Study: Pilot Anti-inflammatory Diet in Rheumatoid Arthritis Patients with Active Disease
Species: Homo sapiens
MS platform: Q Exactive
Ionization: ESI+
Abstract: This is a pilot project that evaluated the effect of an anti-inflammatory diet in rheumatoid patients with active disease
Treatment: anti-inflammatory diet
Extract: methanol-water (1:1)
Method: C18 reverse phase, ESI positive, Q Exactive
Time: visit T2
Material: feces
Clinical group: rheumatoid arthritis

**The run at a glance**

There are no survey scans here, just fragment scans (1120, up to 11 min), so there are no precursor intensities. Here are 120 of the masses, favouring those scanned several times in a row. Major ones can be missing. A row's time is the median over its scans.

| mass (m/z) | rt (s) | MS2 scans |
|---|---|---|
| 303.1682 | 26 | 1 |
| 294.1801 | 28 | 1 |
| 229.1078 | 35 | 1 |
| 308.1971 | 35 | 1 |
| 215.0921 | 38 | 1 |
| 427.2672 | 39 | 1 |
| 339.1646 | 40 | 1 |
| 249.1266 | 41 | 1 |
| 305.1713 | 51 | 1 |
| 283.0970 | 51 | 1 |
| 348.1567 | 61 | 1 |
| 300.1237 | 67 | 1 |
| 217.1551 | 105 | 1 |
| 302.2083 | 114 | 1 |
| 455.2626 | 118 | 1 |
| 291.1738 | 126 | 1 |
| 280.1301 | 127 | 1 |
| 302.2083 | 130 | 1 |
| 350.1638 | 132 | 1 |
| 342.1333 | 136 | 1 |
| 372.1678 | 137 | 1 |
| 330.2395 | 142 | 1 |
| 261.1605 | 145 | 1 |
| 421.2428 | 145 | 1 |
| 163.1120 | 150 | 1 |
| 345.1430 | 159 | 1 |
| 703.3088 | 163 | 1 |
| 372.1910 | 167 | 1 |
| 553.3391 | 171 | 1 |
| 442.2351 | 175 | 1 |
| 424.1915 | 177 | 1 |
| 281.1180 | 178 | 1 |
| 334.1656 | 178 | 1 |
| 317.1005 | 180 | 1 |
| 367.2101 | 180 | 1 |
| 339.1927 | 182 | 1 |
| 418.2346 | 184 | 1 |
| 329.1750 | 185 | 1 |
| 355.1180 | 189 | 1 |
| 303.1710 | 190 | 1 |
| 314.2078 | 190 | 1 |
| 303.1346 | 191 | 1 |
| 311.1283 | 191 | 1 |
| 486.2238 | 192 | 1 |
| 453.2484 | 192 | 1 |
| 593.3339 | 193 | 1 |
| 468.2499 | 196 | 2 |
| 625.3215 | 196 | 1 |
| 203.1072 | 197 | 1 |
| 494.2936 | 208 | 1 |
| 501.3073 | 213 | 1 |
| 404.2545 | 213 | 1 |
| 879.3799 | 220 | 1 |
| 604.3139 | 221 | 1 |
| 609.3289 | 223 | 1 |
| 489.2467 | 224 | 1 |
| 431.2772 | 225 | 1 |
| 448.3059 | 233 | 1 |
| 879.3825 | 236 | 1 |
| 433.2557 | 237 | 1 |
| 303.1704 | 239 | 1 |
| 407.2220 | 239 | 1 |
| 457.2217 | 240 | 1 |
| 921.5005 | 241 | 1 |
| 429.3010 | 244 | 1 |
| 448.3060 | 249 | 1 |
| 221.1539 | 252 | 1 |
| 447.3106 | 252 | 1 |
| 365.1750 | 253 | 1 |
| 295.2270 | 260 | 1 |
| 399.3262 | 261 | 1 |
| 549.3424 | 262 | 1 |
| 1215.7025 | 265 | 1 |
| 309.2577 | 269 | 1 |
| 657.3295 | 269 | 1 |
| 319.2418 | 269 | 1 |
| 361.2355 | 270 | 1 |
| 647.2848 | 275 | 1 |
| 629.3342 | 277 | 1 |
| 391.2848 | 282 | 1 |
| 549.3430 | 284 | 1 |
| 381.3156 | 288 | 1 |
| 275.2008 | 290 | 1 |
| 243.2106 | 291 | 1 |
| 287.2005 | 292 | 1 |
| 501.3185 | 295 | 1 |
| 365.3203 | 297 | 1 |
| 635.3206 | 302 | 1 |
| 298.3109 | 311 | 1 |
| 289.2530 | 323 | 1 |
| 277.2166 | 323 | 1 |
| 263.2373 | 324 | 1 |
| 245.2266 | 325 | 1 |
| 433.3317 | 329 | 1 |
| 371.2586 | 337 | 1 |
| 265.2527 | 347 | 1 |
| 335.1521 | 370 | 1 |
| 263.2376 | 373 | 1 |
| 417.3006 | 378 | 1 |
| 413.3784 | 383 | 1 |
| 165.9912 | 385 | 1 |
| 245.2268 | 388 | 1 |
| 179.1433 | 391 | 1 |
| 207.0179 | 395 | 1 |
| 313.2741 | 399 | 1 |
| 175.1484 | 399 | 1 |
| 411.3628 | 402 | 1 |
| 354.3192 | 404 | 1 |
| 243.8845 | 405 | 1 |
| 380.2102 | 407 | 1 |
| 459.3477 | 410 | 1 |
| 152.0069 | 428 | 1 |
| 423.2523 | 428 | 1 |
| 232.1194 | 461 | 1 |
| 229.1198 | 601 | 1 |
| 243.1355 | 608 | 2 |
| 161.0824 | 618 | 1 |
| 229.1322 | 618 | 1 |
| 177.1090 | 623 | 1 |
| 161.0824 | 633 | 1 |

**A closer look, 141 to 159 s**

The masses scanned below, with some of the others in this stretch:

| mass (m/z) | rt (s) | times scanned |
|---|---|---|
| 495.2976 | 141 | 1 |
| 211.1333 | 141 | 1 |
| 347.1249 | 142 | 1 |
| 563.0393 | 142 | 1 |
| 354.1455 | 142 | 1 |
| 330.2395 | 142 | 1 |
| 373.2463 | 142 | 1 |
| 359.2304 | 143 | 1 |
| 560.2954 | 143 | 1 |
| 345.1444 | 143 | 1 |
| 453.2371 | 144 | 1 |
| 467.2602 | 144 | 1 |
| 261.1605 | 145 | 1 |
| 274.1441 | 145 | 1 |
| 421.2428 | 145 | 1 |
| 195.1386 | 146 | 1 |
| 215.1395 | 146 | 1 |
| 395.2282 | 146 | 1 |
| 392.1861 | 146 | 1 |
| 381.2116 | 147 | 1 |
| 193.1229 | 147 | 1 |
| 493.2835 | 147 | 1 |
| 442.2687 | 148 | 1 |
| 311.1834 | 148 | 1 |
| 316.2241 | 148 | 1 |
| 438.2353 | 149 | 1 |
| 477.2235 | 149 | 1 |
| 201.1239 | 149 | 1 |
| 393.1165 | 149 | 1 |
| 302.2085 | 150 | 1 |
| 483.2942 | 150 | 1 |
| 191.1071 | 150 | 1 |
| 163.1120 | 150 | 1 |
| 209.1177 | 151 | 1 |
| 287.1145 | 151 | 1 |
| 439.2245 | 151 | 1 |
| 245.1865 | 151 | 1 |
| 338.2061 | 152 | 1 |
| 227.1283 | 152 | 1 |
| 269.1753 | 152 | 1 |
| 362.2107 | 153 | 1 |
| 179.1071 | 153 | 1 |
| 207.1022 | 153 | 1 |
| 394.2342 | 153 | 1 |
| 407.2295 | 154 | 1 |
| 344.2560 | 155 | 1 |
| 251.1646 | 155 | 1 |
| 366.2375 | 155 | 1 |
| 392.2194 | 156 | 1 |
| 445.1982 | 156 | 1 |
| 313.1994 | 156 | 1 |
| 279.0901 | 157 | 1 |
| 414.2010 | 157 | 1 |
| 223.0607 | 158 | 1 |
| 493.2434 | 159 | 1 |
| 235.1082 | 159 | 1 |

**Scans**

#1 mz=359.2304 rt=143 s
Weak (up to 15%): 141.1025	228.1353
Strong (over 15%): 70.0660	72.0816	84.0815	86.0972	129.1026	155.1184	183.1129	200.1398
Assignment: [M+H]+ of C16H30N4O5; a weak lead is Asn-Ile-Leu, CCC(C)C(NC(=O)C(N)CC(N)=O)C(=O)NC(CC(C)C)C(=O)O or something close to it.
Peaks: m/z 70.0660 C4H8N+; m/z 72.0816 C4H10N+; m/z 84.0815 C5H10N+; m/z 86.0972 C5H12N+; m/z 129.1026 C6H13N2O+; m/z 141.1025 C7H13N2O+; m/z 155.1184 C8H15N2O+; m/z 183.1129 C9H15N2O2+; m/z 200.1398 C9H18N3O2+; m/z 228.1353 C10H18N3O3+

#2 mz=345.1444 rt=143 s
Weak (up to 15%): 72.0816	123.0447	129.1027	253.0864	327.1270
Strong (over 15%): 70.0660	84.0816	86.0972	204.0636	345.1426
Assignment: Small ions: 129.1027 C6H13N2O+, 123.0447 C7H7O2+, 86.0972 C5H12N+, 84.0816 C5H10N+, 72.0816 C4H10N+, 70.0660 C4H8N+. Possible markers: 86.0972 (leucine or isoleucine immonium), 84.0816 (lysine or pipecolate immonium), 70.0660 (proline immonium).

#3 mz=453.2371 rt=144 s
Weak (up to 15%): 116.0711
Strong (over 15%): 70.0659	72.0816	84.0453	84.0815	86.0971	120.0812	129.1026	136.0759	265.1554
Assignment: Ion C21H33N4O7+, likely [M+H]+ of C21H32N4O7; structure open.
Ranked candidates for C21H32N4O7 [M+H]+: CC(C)C(NC(=O)C(Cc1ccccc1)NC(=O)C(CO)NC(=O)C(N)C(C)O)C(=O)O (in silico), p=0.17; other, p=0.83
Peaks: m/z 70.0659 C4H8N+; m/z 72.0816 C4H10N+; m/z 84.0453 C4H6NO+; m/z 84.0815 C5H10N+; m/z 86.0971 C5H12N+; m/z 116.0711 C5H10NO2+; m/z 120.0812 C8H10N+; m/z 129.1026 C6H13N2O+; m/z 136.0759 C8H10NO+; m/z 265.1554 C14H21N2O3+

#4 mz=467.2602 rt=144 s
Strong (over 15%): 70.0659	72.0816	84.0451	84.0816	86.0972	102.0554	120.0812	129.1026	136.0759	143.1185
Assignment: Candidate ion formulas, none certain: C20H39N2O10+, score 0.57; C21H35N6O6+, score 0.25. If C20H39N2O10+: assigned product ions: 143.1185 C7H15N2O+, 136.0759 C8H10NO+, 129.1026 C6H13N2O+, 120.0812 C8H10N+, 102.0554 C4H8NO2+, 86.0972 C5H12N+, 84.0816 C5H10N+, 84.0451 C4H6NO+, 72.0816 C4H10N+, 70.0659 C4H8N+.

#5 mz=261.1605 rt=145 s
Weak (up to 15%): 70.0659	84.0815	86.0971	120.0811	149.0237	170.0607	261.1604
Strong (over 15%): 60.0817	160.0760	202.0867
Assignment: [M]+ of C15H21N2O2, probably COC(=O)C(Cc1c[nH]c2ccccc12)[N+](C)(C)C.
Ranked candidates for C15H21N2O2 [M]+: COC(=O)C(Cc1c[nH]c2ccccc12)[N+](C)(C)C, p=0.71; other, p=0.29
Peaks: m/z 60.0817 C3H10N+ protonated trimethylamine; m/z 84.0815 C5H10N+; m/z 86.0971 C5H12N+; m/z 120.0811 C8H10N+; m/z 160.0760 C10H10NO+; m/z 202.0867 C12H12NO2+ (*C(Cc1c[nH]c2ccccc12)C(=O)OC); m/z 261.1604 C15H21N2O2+ (precursor)

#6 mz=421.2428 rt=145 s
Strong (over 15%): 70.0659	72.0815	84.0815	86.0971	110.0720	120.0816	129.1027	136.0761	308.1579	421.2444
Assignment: Ion C19H34N4NaO5+, likely [M+Na]+ of C19H34N4O5; structure open.
Ranked candidates for C19H34N4O5 [M+Na]+: Ile-Gly-Leu-Pro, CCC(C)C(N)C(=O)NCC(=O)NC(CC(C)C)C(=O)N1CCCC1C(=O)O, p=0.07; CCC(C)C(N)C(=O)NCC(=O)NC(C(=O)N1CCCC1C(=O)O)C(C)CC (in silico), p=0.06; CCC(C)C(NC(=O)CNC(=O)C(N)CC(C)C)C(=O)N1CCCC1C(=O)O (in silico), p=0.03; other, p=0.84
Peaks: m/z 70.0659 C4H8N+; m/z 72.0815 C4H10N+; m/z 84.0815 C5H10N+; m/z 86.0971 C5H12N+; m/z 110.0720 C5H8N3+; m/z 120.0816 C8H10N+; m/z 129.1027 C6H13N2O+; m/z 136.0761 C8H10NO+; m/z 308.1579 C13H23N3NaO4+; m/z 421.2444 C19H34N4NaO5+ (precursor)

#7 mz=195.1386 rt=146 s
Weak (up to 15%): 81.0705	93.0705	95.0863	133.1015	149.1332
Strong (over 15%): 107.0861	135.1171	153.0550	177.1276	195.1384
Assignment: Ion formula C12H19O2+; adduct and structure open.
Peaks: m/z 81.0705 C6H9+; m/z 93.0705 C7H9+; m/z 95.0863 C7H11+; m/z 107.0861 C8H11+; m/z 133.1015 C10H13+; m/z 135.1171 C10H15+; m/z 149.1332 C11H17+; m/z 177.1276 C12H17O+; m/z 195.1384 C12H19O2+ (precursor)

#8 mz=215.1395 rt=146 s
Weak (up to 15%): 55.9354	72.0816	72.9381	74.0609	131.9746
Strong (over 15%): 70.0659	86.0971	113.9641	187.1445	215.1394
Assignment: Ion C10H19N2O3+, likely [M+H]+ of C10H18N2O3; structure open.
Peaks: m/z 70.0659 C4H8N+; m/z 72.0816 C4H10N+; m/z 74.0609 C3H8NO+; m/z 86.0971 C5H12N+; m/z 187.1445 C9H19N2O2+; m/z 215.1394 C10H19N2O3+ (precursor)

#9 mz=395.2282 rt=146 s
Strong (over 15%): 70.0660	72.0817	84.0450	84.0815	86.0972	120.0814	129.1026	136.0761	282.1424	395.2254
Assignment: Small ions: 136.0761 C8H10NO+, 129.1026 C6H13N2O+, 120.0814 C8H10N+, 86.0972 C5H12N+, 84.0815 C5H10N+, 84.0450 C4H6NO+, 70.0660 C4H8N+. Possible markers: 136.0761 (tyrosine immonium), 120.0814 (phenylalanine immonium), 86.0972 (leucine or isoleucine immonium).

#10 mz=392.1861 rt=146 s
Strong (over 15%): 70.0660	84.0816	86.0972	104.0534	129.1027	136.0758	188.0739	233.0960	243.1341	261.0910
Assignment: [M+H]+ of C16H29N3O6S; a weak lead is Met-Glu-Leu, CSCCC(N)C(=O)NC(CCC(=O)O)C(=O)NC(CC(C)C)C(=O)O or something close to it.
Ranked candidates for C16H29N3O6S [M+H]+: Met-Glu-Leu, CSCCC(N)C(=O)NC(CCC(=O)O)C(=O)NC(CC(C)C)C(=O)O, p=0.08; Met-Glu-Ile, CCC(C)C(NC(=O)C(CCC(=O)O)NC(=O)C(N)CCSC)C(=O)O, p=0.06; other, p=0.86
Peaks: m/z 70.0660 C4H8N+; m/z 84.0816 C5H10N+; m/z 86.0972 C5H12N+; m/z 104.0534 C4H10NS+; m/z 129.1027 C6H13N2O+; m/z 136.0758 C8H10NO+; m/z 188.0739 C8H14NO2S+; m/z 233.0960 C9H17N2O3S+; m/z 243.1341 C11H19N2O4+; m/z 261.0910 C10H17N2O4S+

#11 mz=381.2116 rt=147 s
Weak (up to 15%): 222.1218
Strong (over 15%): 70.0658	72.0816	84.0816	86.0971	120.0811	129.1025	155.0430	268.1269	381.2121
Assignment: Appears at about the same time as scan 1, and the two masses fit one molecule, C16H30N4O5, as [M+H]+ there and [M+Na]+ here. The ion is then C16H30N4NaO5+.
Peaks: m/z 70.0658 C4H8N+; m/z 72.0816 C4H10N+; m/z 84.0816 C5H10N+; m/z 86.0971 C5H12N+; m/z 120.0811 C8H10N+; m/z 129.1025 C6H13N2O+; m/z 155.0430 C4H8N2NaO3+; m/z 222.1218 C9H17N3NaO2+; m/z 268.1269 C10H19N3NaO4+; m/z 381.2121 C16H30N4NaO5+ (precursor)

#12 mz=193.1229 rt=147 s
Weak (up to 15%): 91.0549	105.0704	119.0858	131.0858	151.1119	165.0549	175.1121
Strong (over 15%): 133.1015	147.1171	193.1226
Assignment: Ion formula C12H17O2+; adduct and structure open.
Peaks: m/z 91.0549 C7H7+; m/z 105.0704 C8H9+; m/z 131.0858 C10H11+; m/z 133.1015 C10H13+; m/z 147.1171 C11H15+; m/z 175.1121 C12H15O+; m/z 193.1226 C12H17O2+ (precursor)

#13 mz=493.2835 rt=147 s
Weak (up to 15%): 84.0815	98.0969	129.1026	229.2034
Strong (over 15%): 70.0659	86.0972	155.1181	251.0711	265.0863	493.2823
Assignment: Tentative composition C28H37N4O4+.
Ranked candidates for C28H36N4O4 [M+H]+: O=C1C2c3cc(ccc3OC2c2ccc(O)cc2)C2CC(O)=NCCCN1CCCCNCCCN2, p=0.21; other, p=0.79
Peaks: m/z 70.0659 C4H8N+; m/z 84.0815 C5H10N+; m/z 86.0972 C5H12N+; m/z 98.0969 C6H12N+; m/z 129.1026 C6H13N2O+; m/z 155.1181 C8H15N2O+; m/z 229.2034 C11H25N4O+; m/z 251.0711 C16H11O3+; m/z 265.0863 C17H13O3+; m/z 493.2823 C28H37N4O4+ (precursor)

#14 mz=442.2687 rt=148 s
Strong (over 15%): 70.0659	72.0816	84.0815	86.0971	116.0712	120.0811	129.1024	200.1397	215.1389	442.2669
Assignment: Tentative composition C20H36N5O6+. Another ion of the same compound would help confirm this.
Peaks: m/z 70.0659 C4H8N+; m/z 72.0816 C4H10N+; m/z 84.0815 C5H10N+; m/z 86.0971 C5H12N+; m/z 116.0712 C5H10NO2+; m/z 120.0811 C8H10N+; m/z 129.1024 C6H13N2O+; m/z 200.1397 C9H18N3O2+; m/z 215.1389 C10H19N2O3+; m/z 442.2669 C20H36N5O6+ (precursor)

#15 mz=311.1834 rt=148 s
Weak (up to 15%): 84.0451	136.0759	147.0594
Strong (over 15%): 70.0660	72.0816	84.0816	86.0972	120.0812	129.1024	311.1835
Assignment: Small ions: 136.0759 C8H10NO+, 129.1024 C6H13N2O+, 120.0812 C8H10N+, 86.0972 C5H12N+, 84.0816 C5H10N+, 84.0451 C4H6NO+, 72.0816 C4H10N+, 70.0660 C4H8N+. Possible markers: 136.0759 (tyrosine immonium), 120.0812 (phenylalanine immonium), 86.0972 (leucine or isoleucine immonium). Candidate ion formulas, none certain: C13H23N6O3+, score 0.18.

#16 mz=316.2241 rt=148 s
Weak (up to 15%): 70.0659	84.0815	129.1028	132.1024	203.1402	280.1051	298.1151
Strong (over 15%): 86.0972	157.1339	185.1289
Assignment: Ion C15H30N3O4+, likely [M+H]+ of C15H29N3O4; structure open.
Ranked candidates for C15H29N3O4 [M+H]+: Ala-Ile-Ile, CCC(C)C(NC(=O)C(NC(=O)C(C)N)C(C)CC)C(=O)O, p=0.08; Ala-Ile-Leu, CCC(C)C(NC(=O)C(C)N)C(=O)NC(CC(C)C)C(=O)O, p=0.06; Ala-Leu-Ile, CCC(C)C(NC(=O)C(CC(C)C)NC(=O)C(C)N)C(=O)O, p=0.05; Ala-Leu-Leu, CC(C)CC(NC(=O)C(CC(C)C)NC(=O)C(C)N)C(=O)O, p=0.03; other, p=0.78
Peaks: m/z 70.0659 C4H8N+; m/z 84.0815 C5H10N+; m/z 86.0972 C5H12N+; m/z 129.1028 C6H13N2O+; m/z 132.1024 C6H14NO2+; m/z 157.1339 C8H17N2O+; m/z 185.1289 C9H17N2O2+; m/z 203.1402 C9H19N2O3+

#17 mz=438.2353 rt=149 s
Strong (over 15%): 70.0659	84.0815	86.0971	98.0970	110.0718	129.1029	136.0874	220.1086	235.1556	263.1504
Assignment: Tentative composition C20H32N5O6+. Another ion of the same compound would help confirm this.
Peaks: m/z 70.0659 C4H8N+; m/z 84.0815 C5H10N+; m/z 86.0971 C5H12N+; m/z 98.0970 C6H12N+; m/z 110.0718 C5H8N3+; m/z 129.1029 C6H13N2O+; m/z 136.0874 C7H10N3+; m/z 220.1086 C11H14N3O2+; m/z 235.1556 C12H19N4O+

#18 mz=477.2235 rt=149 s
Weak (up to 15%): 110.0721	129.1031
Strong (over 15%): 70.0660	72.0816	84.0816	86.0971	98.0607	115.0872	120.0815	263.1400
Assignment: Ion C24H33N2O8+, likely [M+H]+ of C24H32N2O8; structure open.
Peaks: m/z 70.0660 C4H8N+; m/z 72.0816 C4H10N+; m/z 84.0816 C5H10N+; m/z 86.0971 C5H12N+; m/z 98.0607 C5H8NO+; m/z 115.0872 C5H11N2O+; m/z 120.0815 C8H10N+; m/z 129.1031 C6H13N2O+; m/z 263.1400 C14H19N2O3+

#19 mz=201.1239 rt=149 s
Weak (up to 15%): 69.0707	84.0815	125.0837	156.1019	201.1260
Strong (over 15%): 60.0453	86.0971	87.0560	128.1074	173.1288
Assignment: Ion C9H17N2O3+, likely [M+H]+ of C9H16N2O3; structure open.
Ranked candidates for C9H16N2O3 [M+H]+: Cyclo-(Ile-Ser), CCC(C)C1NC(=O)C(CO)NC1=O, p=0.27; CC(C)CC1N=C(O)C(CO)N=C1O, p=0.19; other, p=0.54
Peaks: m/z 60.0453 C2H6NO+; m/z 86.0971 C5H12N+; m/z 87.0560 C3H7N2O+; m/z 128.1074 C7H14NO+; m/z 156.1019 C8H14NO2+; m/z 173.1288 C8H17N2O2+; m/z 201.1260 C9H17N2O3+ (precursor)

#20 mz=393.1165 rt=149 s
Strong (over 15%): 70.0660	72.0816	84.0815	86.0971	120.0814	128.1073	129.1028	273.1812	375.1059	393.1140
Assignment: Precursor loses H2O to 375.1059. Small ions: 129.1028 C6H13N2O+, 128.1073 C7H14NO+, 120.0814 C8H10N+, 86.0971 C5H12N+, 84.0815 C5H10N+, 72.0816 C4H10N+, 70.0660 C4H8N+. Possible markers: 120.0814 (phenylalanine immonium), 86.0971 (leucine or isoleucine immonium), 84.0815 (lysine or pipecolate immonium).

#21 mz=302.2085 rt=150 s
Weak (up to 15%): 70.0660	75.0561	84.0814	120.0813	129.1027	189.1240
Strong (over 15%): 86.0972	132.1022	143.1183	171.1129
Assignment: Ion C14H28N3O4+, likely [M+H]+ of C14H27N3O4; structure open.
Ranked candidates for C14H27N3O4 [M+H]+: Gly-Ile-Ile, CCC(C)C(NC(=O)C(NC(=O)CN)C(C)CC)C(=O)O, p=0.17; Gly-Leu-Ile, CCC(C)C(NC(=O)C(CC(C)C)NC(=O)CN)C(=O)O, p=0.05; Gly-Ile-Leu, CCC(C)C(NC(=O)CN)C(=O)NC(CC(C)C)C(=O)O, p=0.04; other, p=0.74
Peaks: m/z 70.0660 C4H8N+; m/z 75.0561 C2H7N2O+; m/z 84.0814 C5H10N+; m/z 86.0972 C5H12N+; m/z 120.0813 C8H10N+; m/z 132.1022 C6H14NO2+; m/z 143.1183 C7H15N2O+; m/z 171.1129 C8H15N2O2+; m/z 189.1240 C8H17N2O3+

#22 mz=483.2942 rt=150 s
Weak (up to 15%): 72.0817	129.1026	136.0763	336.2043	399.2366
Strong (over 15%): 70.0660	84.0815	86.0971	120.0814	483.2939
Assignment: Small ions: 136.0763 C8H10NO+, 129.1026 C6H13N2O+, 120.0814 C8H10N+, 86.0971 C5H12N+, 84.0815 C5H10N+, 70.0660 C4H8N+. Possible markers: 136.0763 (tyrosine immonium), 120.0814 (phenylalanine immonium), 86.0971 (leucine or isoleucine immonium).

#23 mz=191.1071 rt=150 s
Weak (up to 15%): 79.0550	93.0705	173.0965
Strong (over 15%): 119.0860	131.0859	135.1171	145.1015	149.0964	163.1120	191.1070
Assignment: Ion formula C12H15O2+; adduct and structure open. May be an in-source fragment.
Peaks: m/z 79.0550 C6H7+; m/z 93.0705 C7H9+; m/z 119.0860 C9H11+; m/z 131.0859 C10H11+; m/z 135.1171 C10H15+; m/z 145.1015 C11H13+; m/z 149.0964 C10H13O+; m/z 163.1120 C11H15O+; m/z 173.0965 C12H13O+; m/z 191.1070 C12H15O2+ (precursor)

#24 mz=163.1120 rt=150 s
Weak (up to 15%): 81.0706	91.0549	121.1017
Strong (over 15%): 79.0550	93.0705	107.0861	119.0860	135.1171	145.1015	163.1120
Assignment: Ion formula C11H15O+; adduct and structure open.
Peaks: m/z 79.0550 C6H7+; m/z 81.0706 C6H9+; m/z 91.0549 C7H7+; m/z 93.0705 C7H9+; m/z 107.0861 C8H11+; m/z 119.0860 C9H11+; m/z 121.1017 C9H13+; m/z 135.1171 C10H15+; m/z 145.1015 C11H13+; m/z 163.1120 C11H15O+ (precursor)

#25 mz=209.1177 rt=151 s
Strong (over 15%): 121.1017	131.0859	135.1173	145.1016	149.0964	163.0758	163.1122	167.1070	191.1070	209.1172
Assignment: Ion formula C12H17O3+; adduct and structure open.
Peaks: m/z 121.1017 C9H13+; m/z 131.0859 C10H11+; m/z 135.1173 C10H15+; m/z 145.1016 C11H13+; m/z 149.0964 C10H13O+; m/z 163.0758 C10H11O2+; m/z 163.1122 C11H15O+; m/z 167.1070 C10H15O2+; m/z 191.1070 C12H15O2+; m/z 209.1172 C12H17O3+ (precursor)

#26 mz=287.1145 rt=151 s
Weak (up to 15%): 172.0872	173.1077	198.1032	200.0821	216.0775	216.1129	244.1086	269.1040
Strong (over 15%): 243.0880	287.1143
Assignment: [M+H]+ of C14H14N4O3, probably 10-(2-hydroxyethyl)-7,8-dimethylbenzo[g]pteridine-2,4-dione, Cc1cc2nc3c(=O)[nH]c(=O)nc-3n(CCO)c2cc1C.
Ranked candidates for C14H14N4O3 [M+H]+: 10-(2-hydroxyethyl)-7,8-dimethylbenzo[g]pteridine-2,4-dione, Cc1cc2nc3c(=O)[nH]c(=O)nc-3n(CCO)c2cc1C, p=0.75; other, p=0.25
Peaks: m/z 172.0872 C10H10N3+; m/z 173.1077 C11H13N2+; m/z 198.1032 C12H12N3+; m/z 200.0821 C11H10N3O+; m/z 216.0775 C11H10N3O2+; m/z 216.1129 C12H14N3O+; m/z 243.0880 C12H11N4O2+; m/z 244.1086 C13H14N3O2+; m/z 269.1040 C14H13N4O2+; m/z 287.1143 C14H15N4O3+ (precursor)

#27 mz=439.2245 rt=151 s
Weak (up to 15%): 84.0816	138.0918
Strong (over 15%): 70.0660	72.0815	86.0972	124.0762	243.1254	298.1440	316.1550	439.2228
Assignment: Tentative composition C25H31N2O5+.
Peaks: m/z 70.0660 C4H8N+; m/z 72.0815 C4H10N+; m/z 84.0816 C5H10N+; m/z 86.0972 C5H12N+; m/z 124.0762 C7H10NO+; m/z 138.0918 C8H12NO+; m/z 243.1254 C15H17NO2+•; m/z 298.1440 C18H20NO3+; m/z 316.1550 C18H22NO4+; m/z 439.2228 C25H31N2O5+ (precursor)

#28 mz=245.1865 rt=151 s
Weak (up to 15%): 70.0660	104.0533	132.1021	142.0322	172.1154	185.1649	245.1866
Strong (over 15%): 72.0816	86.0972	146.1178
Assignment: Ion C12H25N2O3+, likely [M+H]+ of C12H24N2O3; structure open.
Peaks: m/z 70.0660 C4H8N+; m/z 72.0816 C4H10N+; m/z 86.0972 C5H12N+; m/z 132.1021 C6H14NO2+; m/z 146.1178 C7H16NO2+; m/z 245.1866 C12H25N2O3+ (precursor)

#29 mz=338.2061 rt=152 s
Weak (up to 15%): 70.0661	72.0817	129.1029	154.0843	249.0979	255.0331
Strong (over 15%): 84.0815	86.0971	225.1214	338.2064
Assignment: Comes out with scan 16, and the two masses fit one molecule, C15H29N3O4, as [M+H]+ there and [M+Na]+ here. So this ion is probably C15H29N3NaO4+.
Peaks: m/z 70.0661 C4H8N+; m/z 72.0817 C4H10N+; m/z 84.0815 C5H10N+; m/z 86.0971 C5H12N+; m/z 129.1029 C6H13N2O+; m/z 154.0843 C6H13NNaO2+; m/z 225.1214 C9H18N2NaO3+; m/z 338.2064 C15H29N3NaO4+ (precursor)

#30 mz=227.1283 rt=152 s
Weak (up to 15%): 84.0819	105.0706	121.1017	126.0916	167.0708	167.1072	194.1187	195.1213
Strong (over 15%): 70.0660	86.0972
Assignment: Precursor loses C2H4O2 to 167.1072. Small ions: 121.1017 C9H13+, 105.0706 C8H9+, 86.0972 C5H12N+. Possible markers: 86.0972 (leucine or isoleucine immonium).

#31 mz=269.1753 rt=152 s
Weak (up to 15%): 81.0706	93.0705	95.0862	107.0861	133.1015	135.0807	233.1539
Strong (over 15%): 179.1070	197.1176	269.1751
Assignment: Ion C15H25O4+, likely [M+H]+ of C15H24O4; structure open.
Peaks: m/z 81.0706 C6H9+; m/z 93.0705 C7H9+; m/z 95.0862 C7H11+; m/z 107.0861 C8H11+; m/z 133.1015 C10H13+; m/z 135.0807 C9H11O+; m/z 179.1070 C11H15O2+; m/z 197.1176 C11H17O3+; m/z 233.1539 C15H21O2+; m/z 269.1751 C15H25O4+ (precursor)

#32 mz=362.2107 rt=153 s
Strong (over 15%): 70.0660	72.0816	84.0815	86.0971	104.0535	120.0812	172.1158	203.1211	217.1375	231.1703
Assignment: Ion C16H32N3O4S+, likely [M+H]+ of C16H31N3O4S; structure open.
Ranked candidates for C16H31N3O4S [M+H]+: Met-Ile-Val, CCC(C)C(NC(=O)C(N)CCSC)C(=O)NC(C(=O)O)C(C)C, p=0.11; Met-Leu-Val, CSCCC(N)C(=O)NC(CC(C)C)C(=O)NC(C(=O)O)C(C)C, p=0.09; other, p=0.80
Peaks: m/z 70.0660 C4H8N+; m/z 72.0816 C4H10N+; m/z 84.0815 C5H10N+; m/z 86.0971 C5H12N+; m/z 104.0535 C4H10NS+; m/z 120.0812 C8H10N+; m/z 172.1158 C9H18NS+; m/z 203.1211 C9H19N2OS+; m/z 217.1375 C10H21N2OS+; m/z 231.1703 C11H23N2O3+

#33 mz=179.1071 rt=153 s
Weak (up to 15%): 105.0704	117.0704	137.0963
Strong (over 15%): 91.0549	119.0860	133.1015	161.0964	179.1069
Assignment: Ion formula C11H15O2+; adduct and structure open.
Peaks: m/z 91.0549 C7H7+; m/z 105.0704 C8H9+; m/z 117.0704 C9H9+; m/z 119.0860 C9H11+; m/z 133.1015 C10H13+; m/z 137.0963 C9H13O+; m/z 161.0964 C11H13O+; m/z 179.1069 C11H15O2+ (precursor)

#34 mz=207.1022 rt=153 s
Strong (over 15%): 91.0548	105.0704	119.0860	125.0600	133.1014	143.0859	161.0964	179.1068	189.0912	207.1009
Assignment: Level 3: related to the [M+H]+ ion of 2-Methyl-3-methoxy-4-phenylbutyric acid, COC(Cc1ccccc1)C(C)C(=O)O, with -H2 (-2.0157 Da). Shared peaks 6, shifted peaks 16. Formula C12H14O3, [M+H]+. Treat the relationship as a lead only.
Peaks: m/z 91.0548 C7H7+; m/z 105.0704 C8H9+; m/z 119.0860 C9H11+; m/z 133.1014 C10H13+; m/z 143.0859 C11H11+; m/z 161.0964 C11H13O+; m/z 179.1068 C11H15O2+; m/z 189.0912 C12H13O2+; m/z 207.1009 C12H15O3+ (precursor)

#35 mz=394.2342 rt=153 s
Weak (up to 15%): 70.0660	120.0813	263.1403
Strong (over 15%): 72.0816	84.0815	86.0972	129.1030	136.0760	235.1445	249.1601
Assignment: Ion C20H32N3O5+, likely [M+H]+ of C20H31N3O5; structure open.
Ranked candidates for C20H31N3O5 [M+H]+: Tyr-Val-Leu, CC(C)CC(NC(=O)C(NC(=O)C(N)Cc1ccc(O)cc1)C(C)C)C(=O)O, p=0.07; Val-Tyr-Ile, CCC(C)C(NC(=O)C(Cc1ccc(O)cc1)NC(=O)C(N)C(C)C)C(=O)O, p=0.03; other, p=0.90
Peaks: m/z 70.0660 C4H8N+; m/z 72.0816 C4H10N+; m/z 84.0815 C5H10N+; m/z 86.0972 C5H12N+; m/z 120.0813 C8H10N+; m/z 129.1030 C6H13N2O+; m/z 136.0760 C8H10NO+; m/z 235.1445 C13H19N2O2+; m/z 249.1601 C14H21N2O2+; m/z 263.1403 C14H19N2O3+

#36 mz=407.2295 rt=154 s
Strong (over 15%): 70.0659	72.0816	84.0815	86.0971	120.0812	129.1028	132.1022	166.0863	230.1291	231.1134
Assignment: [M+H]+ of C20H30N4O5; a weak lead is Gln-Leu-Phe, CC(C)CC(NC(=O)C(N)CCC(N)=O)C(=O)NC(Cc1ccccc1)C(=O)O or something close to it.
Ranked candidates for C20H30N4O5 [M+H]+: Gln-Leu-Phe, CC(C)CC(NC(=O)C(N)CCC(N)=O)C(=O)NC(Cc1ccccc1)C(=O)O, p=0.21; Gln-Ile-Phe, CCC(C)C(NC(=O)C(N)CCC(N)=O)C(=O)NC(Cc1ccccc1)C(=O)O, p=0.07; other, p=0.72
Peaks: m/z 70.0659 C4H8N+; m/z 72.0816 C4H10N+; m/z 84.0815 C5H10N+; m/z 86.0971 C5H12N+; m/z 120.0812 C8H10N+; m/z 129.1028 C6H13N2O+; m/z 132.1022 C6H14NO2+; m/z 166.0863 C9H12NO2+; m/z 230.1291 C13H16N3O+; m/z 231.1134 C13H15N2O2+

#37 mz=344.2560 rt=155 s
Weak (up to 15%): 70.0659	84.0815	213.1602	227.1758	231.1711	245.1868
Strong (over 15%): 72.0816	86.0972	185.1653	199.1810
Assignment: [M+H]+ of C17H33N3O4; a weak lead is Val-Leu-Ile, CCC(C)C(NC(=O)C(CC(C)C)NC(=O)C(N)C(C)C)C(=O)O or something close to it. Likely class: Polypeptides.
Peaks: m/z 70.0659 C4H8N+; m/z 72.0816 C4H10N+; m/z 84.0815 C5H10N+; m/z 86.0972 C5H12N+; m/z 185.1653 C10H21N2O+; m/z 199.1810 C11H23N2O+; m/z 213.1602 C11H21N2O2+; m/z 227.1758 C12H23N2O2+

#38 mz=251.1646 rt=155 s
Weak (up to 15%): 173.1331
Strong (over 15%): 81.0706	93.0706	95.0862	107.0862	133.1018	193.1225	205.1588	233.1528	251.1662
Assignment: Comes out with scan 31, and together they fit one molecule, C15H24O4, as [M+H]+ there and [M+H-H2O]+ here. Going by this scan only: Precursor loses CH2O2 to 205.1588. Small ions: 173.1331 C13H17+, 133.1018 C10H13+, 107.0862 C8H11+, 95.0862 C7H11+, 93.0706 C7H9+, 81.0706 C6H9+.

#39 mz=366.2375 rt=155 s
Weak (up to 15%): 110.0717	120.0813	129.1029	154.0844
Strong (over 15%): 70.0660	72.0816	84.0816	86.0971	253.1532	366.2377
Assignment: Elutes with scan 37, and together they fit one molecule, C17H33N3O4, as [M+H]+ there and [M+Na]+ here. The ion is then C17H33N3NaO4+.
Peaks: m/z 70.0660 C4H8N+; m/z 72.0816 C4H10N+; m/z 84.0816 C5H10N+; m/z 86.0971 C5H12N+; m/z 110.0717 C5H8N3+; m/z 120.0813 C8H10N+; m/z 129.1029 C6H13N2O+; m/z 154.0844 C6H13NNaO2+; m/z 253.1532 C11H22N2NaO3+; m/z 366.2377 C17H33N3NaO4+ (precursor)

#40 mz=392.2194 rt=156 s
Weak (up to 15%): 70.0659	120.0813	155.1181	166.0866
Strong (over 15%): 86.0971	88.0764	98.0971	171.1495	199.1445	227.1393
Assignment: Tentative composition C20H30N3O5+.
Peaks: m/z 70.0659 C4H8N+; m/z 86.0971 C5H12N+; m/z 88.0764 C4H10NO+; m/z 98.0971 C6H12N+; m/z 120.0813 C8H10N+; m/z 155.1181 C8H15N2O+; m/z 166.0866 C9H12NO2+; m/z 171.1495 C9H19N2O+; m/z 199.1445 C10H19N2O2+; m/z 227.1393 C11H19N2O3+

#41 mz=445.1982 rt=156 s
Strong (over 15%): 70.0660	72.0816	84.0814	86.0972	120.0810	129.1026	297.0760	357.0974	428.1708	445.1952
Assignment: Candidate ion formulas, none certain: C23H29N2O7+, score 0.75. The first would be C23H28N2O7 as [M+H]+. If C23H29N2O7+: assigned product ions: 428.1708 C23H26NO7+, 357.0974 C19H17O7+, 297.0760 C17H13O5+, 129.1026 C6H13N2O+, 120.0810 C8H10N+, 86.0972 C5H12N+, 84.0814 C5H10N+, 72.0816 C4H10N+, 70.0660 C4H8N+.

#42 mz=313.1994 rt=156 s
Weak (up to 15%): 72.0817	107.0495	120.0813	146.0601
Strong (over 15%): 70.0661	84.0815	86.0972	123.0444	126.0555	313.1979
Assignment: Small ions: 123.0444 C7H7O2+, 120.0813 C8H10N+, 107.0495 C7H7O+, 86.0972 C5H12N+, 84.0815 C5H10N+. Possible markers: 120.0813 (phenylalanine immonium), 86.0972 (leucine or isoleucine immonium), 84.0815 (lysine or pipecolate immonium).

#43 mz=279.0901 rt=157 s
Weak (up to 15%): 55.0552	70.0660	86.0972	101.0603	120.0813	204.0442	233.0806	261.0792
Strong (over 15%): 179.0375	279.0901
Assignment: Candidate ion formulas, none certain: C14H16ClN2O2+, score 0.70. The first would be C14H15ClN2O2 as [M+H]+. If C14H16ClN2O2+: fragments: 261.0792 C14H14ClN2O+, 179.0375 C9H8ClN2+, 120.0813 C8H10N+, 101.0603 C5H9O2+, 86.0972 C5H12N+, 70.0660 C4H8N+, 55.0552 C4H7+.

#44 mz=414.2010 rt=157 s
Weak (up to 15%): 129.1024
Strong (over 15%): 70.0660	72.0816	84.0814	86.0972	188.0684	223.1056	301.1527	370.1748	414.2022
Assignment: Tentative composition C20H29N3NaO5+. Another ion of the same compound would help confirm this.
Peaks: m/z 70.0660 C4H8N+; m/z 72.0816 C4H10N+; m/z 84.0814 C5H10N+; m/z 86.0972 C5H12N+; m/z 129.1024 C6H13N2O+; m/z 188.0684 C9H11NNaO2+; m/z 223.1056 C9H16N2NaO3+; m/z 301.1527 C15H22N2NaO3+; m/z 370.1748 C18H25N3NaO4+; m/z 414.2022 C20H29N3NaO5+ (precursor)

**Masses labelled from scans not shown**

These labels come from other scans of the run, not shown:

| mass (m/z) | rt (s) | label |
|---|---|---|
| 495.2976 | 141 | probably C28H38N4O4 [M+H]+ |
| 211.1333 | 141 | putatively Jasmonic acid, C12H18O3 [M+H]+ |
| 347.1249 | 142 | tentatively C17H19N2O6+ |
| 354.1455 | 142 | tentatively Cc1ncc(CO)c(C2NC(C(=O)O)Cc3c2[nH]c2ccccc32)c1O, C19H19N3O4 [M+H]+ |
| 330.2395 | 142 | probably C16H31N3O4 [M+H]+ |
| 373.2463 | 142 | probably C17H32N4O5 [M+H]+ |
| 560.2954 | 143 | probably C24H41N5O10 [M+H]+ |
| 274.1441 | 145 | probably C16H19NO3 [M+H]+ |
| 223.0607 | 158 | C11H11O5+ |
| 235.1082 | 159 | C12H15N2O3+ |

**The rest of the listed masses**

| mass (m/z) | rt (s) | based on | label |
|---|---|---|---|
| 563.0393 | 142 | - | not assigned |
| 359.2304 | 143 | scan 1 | tentatively Asn-Ile-Leu or an isomer, C16H30N4O5 [M+H]+ |
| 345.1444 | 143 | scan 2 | not assigned |
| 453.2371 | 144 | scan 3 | probably C21H32N4O7 [M+H]+ |
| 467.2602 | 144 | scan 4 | not assigned |
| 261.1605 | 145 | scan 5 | likely COC(=O)C(Cc1c[nH]c2ccccc12)[N+](C)(C)C, C15H21N2O2 [M]+ |
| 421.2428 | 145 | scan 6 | probably C19H34N4O5 [M+Na]+ |
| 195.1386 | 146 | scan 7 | C12H19O2+ |
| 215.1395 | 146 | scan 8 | probably C10H18N2O3 [M+H]+ |
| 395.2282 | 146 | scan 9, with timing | probably [M+Na]+ of the molecule that gives 373.2463 (C17H32N4O5) |
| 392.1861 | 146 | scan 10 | tentatively Met-Glu-Leu or an isomer, C16H29N3O6S [M+H]+ |
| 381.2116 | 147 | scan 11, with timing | probably [M+Na]+ of the molecule that gives 359.2304 (tentatively Asn-Ile-Leu or an isomer) |
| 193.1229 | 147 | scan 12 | C12H17O2+ |
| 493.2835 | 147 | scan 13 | tentatively C28H37N4O4+ |
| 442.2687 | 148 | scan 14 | tentatively C20H36N5O6+ |
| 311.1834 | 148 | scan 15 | not assigned |
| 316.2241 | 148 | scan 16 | probably C15H29N3O4 [M+H]+ |
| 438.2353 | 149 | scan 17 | tentatively C20H32N5O6+ |
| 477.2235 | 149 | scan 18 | probably C24H32N2O8 [M+H]+ |
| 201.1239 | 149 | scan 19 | probably C9H16N2O3 [M+H]+ |
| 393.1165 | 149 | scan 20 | not assigned |
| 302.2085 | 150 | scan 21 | probably C14H27N3O4 [M+H]+ |
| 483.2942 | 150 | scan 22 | not assigned |
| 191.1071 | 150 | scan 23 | C12H15O2+ |
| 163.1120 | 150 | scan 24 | C11H15O+ |
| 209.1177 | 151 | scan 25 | C12H17O3+ |
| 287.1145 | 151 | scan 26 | likely 10-(2-hydroxyethyl)-7,8-dimethylbenzo[g]pteridine-2,4-dione, C14H14N4O3 [M+H]+ |
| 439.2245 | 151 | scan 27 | tentatively C25H31N2O5+ |
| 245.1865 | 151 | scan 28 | probably C12H24N2O3 [M+H]+ |
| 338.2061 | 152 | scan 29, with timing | probably [M+Na]+ of the molecule that gives 316.2241 (C15H29N3O4) |
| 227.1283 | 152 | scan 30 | not assigned |
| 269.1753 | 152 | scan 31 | probably C15H24O4 [M+H]+ |
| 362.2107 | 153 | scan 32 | probably C16H31N3O4S [M+H]+ |
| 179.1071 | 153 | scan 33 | C11H15O2+ |
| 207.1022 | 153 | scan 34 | probably C12H14O3 [M+H]+ |
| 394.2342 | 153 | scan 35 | probably C20H31N3O5 [M+H]+ |
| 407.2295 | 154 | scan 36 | tentatively Gln-Leu-Phe or an isomer, C20H30N4O5 [M+H]+ |
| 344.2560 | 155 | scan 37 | tentatively Val-Leu-Ile or an isomer, C17H33N3O4 [M+H]+ |
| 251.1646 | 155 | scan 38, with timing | probably [M+H-H2O]+ of the molecule that gives 269.1753 (C15H24O4) |
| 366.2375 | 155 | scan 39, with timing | probably [M+Na]+ of the molecule that gives 344.2560 (tentatively Val-Leu-Ile or an isomer) |
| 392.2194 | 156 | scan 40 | tentatively C20H30N3O5+ |
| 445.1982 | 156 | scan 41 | not assigned |
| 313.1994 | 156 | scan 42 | not assigned |
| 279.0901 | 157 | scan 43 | not assigned |
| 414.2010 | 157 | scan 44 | tentatively C20H29N3NaO5+ |
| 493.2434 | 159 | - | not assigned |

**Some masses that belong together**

- At 142 s, 2 masses probably come from one molecule, C17H32N4O5: 373.2463 [M+H]+ and 395.2282 [M+Na]+.
- At 143 s, 2 masses probably come from one molecule, tentatively Asn-Ile-Leu or an isomer (C16H30N4O5): 359.2304 [M+H]+ and 381.2116 [M+Na]+.
- At 148 s, 2 masses probably come from one molecule, C15H29N3O4: 316.2241 [M+H]+ and 338.2061 [M+Na]+.
- At 152 s, 2 masses probably come from one molecule, C15H24O4: 269.1753 [M+H]+ and 251.1646 [M+H-H2O]+.
- At 155 s, 2 masses probably come from one molecule, tentatively Val-Leu-Ile or an isomer (C17H33N3O4): 344.2560 [M+H]+ and 366.2375 [M+Na]+.